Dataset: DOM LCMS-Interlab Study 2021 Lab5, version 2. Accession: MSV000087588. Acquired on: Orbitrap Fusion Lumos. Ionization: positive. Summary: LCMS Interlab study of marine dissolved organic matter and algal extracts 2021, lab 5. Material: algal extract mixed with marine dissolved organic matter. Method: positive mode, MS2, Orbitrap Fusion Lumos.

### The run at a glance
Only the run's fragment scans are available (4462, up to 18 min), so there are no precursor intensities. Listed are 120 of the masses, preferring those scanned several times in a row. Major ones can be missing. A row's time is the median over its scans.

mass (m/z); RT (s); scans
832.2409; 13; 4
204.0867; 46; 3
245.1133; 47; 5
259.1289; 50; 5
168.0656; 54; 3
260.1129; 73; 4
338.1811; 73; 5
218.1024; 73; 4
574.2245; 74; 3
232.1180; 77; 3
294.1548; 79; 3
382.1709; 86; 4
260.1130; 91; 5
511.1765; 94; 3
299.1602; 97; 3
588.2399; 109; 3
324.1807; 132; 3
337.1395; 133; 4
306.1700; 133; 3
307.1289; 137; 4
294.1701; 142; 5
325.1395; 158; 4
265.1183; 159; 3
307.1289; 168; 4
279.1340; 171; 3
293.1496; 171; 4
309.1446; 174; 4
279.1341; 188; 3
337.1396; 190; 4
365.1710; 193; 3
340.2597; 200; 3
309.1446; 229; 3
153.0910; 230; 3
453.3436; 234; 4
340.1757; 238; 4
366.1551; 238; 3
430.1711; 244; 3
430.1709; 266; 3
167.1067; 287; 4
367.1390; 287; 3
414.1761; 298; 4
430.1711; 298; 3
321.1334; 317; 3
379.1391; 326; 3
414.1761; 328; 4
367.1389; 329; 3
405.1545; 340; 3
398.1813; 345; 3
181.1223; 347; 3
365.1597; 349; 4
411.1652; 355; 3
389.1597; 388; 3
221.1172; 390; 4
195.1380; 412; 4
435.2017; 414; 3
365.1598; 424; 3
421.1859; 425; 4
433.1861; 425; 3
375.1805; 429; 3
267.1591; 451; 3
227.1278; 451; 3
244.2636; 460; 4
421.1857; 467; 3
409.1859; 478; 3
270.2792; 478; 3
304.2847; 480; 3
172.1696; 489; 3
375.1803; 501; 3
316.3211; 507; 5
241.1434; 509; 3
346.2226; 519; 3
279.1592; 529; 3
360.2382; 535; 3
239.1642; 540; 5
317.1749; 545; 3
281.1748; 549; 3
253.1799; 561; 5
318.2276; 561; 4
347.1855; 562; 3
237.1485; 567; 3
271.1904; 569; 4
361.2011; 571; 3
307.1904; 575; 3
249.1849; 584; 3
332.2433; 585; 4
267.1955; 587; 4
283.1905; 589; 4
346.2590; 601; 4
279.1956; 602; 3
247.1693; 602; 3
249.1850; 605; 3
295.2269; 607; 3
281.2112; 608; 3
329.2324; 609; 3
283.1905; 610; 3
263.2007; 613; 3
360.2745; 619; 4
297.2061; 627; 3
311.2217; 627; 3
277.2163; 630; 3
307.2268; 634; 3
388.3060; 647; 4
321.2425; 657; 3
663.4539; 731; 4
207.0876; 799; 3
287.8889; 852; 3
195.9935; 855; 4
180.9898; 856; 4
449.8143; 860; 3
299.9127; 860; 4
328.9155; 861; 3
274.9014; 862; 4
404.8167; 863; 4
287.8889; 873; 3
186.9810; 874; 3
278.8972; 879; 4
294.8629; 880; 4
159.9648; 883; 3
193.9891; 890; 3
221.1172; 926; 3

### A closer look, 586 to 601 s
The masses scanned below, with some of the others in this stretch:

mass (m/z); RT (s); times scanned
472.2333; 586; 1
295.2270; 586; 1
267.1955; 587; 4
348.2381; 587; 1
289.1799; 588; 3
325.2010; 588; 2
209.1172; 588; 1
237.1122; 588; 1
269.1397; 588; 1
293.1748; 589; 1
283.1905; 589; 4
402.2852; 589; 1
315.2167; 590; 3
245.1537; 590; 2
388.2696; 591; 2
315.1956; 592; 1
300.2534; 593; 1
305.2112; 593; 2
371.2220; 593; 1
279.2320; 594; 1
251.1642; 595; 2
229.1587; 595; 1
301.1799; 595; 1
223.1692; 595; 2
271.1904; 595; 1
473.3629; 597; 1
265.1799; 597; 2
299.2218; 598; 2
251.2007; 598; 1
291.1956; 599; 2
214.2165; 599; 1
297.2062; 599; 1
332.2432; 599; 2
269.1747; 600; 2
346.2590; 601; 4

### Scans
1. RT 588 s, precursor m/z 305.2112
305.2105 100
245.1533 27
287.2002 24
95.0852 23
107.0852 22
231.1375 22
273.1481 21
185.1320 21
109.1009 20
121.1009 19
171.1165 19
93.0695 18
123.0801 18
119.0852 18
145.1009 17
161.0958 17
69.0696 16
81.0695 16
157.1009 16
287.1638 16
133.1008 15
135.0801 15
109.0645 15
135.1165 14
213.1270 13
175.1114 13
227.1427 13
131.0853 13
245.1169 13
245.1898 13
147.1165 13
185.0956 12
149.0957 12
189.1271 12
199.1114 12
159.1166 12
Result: The ion is C19H29O3+.

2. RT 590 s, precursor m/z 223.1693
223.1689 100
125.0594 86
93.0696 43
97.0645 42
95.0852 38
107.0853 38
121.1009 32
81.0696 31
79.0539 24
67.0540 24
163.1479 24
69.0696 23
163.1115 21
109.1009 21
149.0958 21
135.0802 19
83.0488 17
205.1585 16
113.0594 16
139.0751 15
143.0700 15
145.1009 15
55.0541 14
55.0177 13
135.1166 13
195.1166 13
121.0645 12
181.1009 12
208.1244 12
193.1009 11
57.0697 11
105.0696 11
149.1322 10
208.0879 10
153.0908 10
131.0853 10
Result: Fragment formulas: 125.0594 C7H9O2+, 97.0645 C6H9O+, 95.0852 C7H11+, 93.0696 C7H9+. The ion is C14H23O2+.

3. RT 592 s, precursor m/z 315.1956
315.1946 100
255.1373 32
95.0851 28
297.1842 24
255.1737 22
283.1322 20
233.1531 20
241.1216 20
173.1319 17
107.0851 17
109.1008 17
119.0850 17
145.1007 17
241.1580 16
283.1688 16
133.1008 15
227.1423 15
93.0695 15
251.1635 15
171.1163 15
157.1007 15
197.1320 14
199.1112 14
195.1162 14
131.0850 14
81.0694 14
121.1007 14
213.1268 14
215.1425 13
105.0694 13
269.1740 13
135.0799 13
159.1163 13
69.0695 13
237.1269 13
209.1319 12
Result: Assigned product ions: 297.1842 C20H25O2+, 255.1737 C18H23O+, 255.1373 C17H19O2+, 241.1216 C16H17O2+, 233.1531 C15H21O2+, 95.0851 C7H11+. The ion is C20H27O3+.

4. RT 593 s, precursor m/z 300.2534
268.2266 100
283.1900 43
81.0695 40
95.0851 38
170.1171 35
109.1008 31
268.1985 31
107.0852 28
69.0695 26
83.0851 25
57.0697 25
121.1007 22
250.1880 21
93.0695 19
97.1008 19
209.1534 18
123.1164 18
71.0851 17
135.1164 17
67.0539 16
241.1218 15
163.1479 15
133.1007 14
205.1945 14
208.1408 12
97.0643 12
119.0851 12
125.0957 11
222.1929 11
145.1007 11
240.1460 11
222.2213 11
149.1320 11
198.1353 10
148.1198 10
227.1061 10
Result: The ion is C17H34NO3+.

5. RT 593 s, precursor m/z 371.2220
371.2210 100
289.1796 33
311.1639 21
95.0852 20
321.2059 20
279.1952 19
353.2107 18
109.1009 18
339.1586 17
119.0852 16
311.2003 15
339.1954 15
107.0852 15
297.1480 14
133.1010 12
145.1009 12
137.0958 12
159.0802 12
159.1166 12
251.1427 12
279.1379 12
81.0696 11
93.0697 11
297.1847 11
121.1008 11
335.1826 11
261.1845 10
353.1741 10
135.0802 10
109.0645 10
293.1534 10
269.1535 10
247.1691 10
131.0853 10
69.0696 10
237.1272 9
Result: The ion is C23H31O4+.

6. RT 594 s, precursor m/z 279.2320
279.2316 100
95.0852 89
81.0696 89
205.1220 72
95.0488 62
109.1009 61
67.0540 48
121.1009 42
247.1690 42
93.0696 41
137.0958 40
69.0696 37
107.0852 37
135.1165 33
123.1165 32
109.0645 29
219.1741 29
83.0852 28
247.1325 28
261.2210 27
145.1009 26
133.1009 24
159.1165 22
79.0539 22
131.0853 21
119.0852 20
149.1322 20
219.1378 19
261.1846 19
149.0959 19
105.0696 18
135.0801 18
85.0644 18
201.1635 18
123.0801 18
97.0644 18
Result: The ion is C18H31O2+.

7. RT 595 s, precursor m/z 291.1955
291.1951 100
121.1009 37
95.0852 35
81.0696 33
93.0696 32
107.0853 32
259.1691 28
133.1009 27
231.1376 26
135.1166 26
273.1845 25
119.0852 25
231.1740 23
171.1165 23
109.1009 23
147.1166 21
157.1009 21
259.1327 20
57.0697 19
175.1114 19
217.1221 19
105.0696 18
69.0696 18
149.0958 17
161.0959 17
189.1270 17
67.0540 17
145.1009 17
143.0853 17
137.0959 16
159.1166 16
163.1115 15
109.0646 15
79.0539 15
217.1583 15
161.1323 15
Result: Level 3: related to the [M+H-H2O]+ ion of Walleminone, C=C1CC(O)C(O)C(C)C(=O)CC2C1CC2(C)C, with +C3H4O (+56.0262 Da). (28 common, 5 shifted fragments) Ion formula C18H27O3+. Treat the relationship as a lead only.

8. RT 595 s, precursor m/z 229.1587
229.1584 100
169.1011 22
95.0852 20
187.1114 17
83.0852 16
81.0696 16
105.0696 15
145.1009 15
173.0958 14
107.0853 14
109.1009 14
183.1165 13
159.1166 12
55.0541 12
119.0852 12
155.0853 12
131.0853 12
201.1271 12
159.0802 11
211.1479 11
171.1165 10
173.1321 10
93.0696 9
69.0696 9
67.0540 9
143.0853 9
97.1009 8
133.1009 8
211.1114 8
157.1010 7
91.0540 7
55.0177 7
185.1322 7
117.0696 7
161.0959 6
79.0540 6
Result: The ion is C16H21O+.

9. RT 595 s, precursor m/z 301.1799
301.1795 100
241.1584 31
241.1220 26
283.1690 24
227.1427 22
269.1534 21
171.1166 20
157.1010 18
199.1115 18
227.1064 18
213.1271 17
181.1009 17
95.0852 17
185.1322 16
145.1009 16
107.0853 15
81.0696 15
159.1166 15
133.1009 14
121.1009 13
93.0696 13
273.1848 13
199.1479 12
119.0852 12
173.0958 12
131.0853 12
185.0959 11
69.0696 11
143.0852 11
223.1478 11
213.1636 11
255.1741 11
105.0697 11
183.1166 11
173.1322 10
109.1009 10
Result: Assigned ions: 283.1690 C19H23O2+, 269.1534 C18H21O2+, 241.1584 C17H21O+, 241.1220 C16H17O2+, 227.1427 C16H19O+, 171.1166 C13H15+. The ion is C19H25O3+.

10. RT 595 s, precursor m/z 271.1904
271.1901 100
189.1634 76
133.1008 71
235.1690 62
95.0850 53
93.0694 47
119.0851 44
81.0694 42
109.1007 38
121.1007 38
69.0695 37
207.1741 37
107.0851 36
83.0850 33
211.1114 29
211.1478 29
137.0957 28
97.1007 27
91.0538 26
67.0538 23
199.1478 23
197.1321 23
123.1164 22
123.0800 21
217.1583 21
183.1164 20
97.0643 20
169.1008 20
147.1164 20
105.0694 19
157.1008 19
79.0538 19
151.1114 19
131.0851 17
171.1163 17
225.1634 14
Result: The ion is C15H27O4+. Likely class: Fatty Acyls.

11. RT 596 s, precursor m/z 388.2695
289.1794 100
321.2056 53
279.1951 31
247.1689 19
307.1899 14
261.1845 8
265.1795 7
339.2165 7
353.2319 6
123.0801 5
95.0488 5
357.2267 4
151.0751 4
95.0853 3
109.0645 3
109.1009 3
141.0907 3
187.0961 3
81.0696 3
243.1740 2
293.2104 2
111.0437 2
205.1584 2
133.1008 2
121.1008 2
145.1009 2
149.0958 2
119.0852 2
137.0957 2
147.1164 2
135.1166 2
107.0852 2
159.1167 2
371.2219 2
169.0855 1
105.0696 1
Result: Likely formula C20H34O6 ([M+NH4]+, ion C20H38NO6+).

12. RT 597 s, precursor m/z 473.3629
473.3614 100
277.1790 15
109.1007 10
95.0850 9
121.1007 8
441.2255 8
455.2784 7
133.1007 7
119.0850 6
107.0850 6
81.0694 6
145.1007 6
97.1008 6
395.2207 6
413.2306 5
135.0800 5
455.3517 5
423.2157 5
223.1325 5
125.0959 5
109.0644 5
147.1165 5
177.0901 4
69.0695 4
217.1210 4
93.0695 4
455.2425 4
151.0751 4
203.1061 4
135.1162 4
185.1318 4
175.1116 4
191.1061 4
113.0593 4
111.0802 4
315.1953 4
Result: The ion is C30H49O4+.

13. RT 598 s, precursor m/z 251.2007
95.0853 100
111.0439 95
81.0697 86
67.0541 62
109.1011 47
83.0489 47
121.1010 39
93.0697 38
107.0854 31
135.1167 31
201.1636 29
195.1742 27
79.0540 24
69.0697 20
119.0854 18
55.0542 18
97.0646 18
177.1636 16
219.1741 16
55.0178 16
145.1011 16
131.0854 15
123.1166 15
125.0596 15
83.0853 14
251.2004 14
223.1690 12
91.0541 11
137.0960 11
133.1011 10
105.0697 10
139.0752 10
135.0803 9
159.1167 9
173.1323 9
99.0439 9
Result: The ion is C16H27O2+.

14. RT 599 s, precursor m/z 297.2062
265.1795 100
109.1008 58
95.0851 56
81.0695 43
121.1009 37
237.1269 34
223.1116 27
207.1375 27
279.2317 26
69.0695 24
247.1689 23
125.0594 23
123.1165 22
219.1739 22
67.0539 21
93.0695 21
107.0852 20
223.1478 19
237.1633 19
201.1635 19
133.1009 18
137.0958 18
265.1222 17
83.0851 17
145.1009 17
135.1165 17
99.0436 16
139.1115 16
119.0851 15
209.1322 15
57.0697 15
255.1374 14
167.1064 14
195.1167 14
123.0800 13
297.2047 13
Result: Assigned ions: 265.1795 C16H25O3+, 207.1375 C13H19O2+, 121.1009 C9H13+, 109.1008 C8H13+, 95.0851 C7H11+, 81.0695 C6H9+. The ion is C17H29O4+.

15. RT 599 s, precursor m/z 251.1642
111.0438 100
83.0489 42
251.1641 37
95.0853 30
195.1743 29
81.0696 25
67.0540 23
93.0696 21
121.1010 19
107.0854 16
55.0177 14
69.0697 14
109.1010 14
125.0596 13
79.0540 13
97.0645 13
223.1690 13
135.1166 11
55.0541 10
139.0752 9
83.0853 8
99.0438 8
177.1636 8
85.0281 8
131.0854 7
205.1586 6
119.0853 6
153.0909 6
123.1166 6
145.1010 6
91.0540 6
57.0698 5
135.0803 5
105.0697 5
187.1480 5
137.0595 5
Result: The ion is C15H23O3+.

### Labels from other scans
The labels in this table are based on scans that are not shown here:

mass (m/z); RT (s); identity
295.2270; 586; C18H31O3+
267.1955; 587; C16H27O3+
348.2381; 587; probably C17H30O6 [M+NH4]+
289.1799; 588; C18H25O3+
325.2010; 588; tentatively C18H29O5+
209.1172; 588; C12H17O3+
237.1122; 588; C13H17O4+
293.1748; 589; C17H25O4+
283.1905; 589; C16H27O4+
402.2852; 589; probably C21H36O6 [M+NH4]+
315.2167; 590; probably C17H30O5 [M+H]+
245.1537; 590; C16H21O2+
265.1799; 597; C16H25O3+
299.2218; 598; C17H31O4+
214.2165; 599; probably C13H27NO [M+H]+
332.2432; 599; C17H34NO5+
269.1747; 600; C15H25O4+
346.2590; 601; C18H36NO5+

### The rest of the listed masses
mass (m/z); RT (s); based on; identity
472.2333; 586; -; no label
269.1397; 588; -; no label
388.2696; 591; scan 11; probably C20H34O6 [M+NH4]+
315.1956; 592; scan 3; C20H27O3+
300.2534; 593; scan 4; C17H34NO3+
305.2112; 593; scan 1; C19H29O3+
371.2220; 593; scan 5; C23H31O4+
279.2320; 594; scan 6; C18H31O2+
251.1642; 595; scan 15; C15H23O3+
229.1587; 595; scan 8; C16H21O+
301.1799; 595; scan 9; C19H25O3+
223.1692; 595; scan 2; C14H23O2+
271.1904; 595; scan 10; C15H27O4+
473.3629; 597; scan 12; C30H49O4+
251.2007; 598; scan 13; C16H27O2+
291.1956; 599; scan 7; C18H27O3+
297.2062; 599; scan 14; C17H29O4+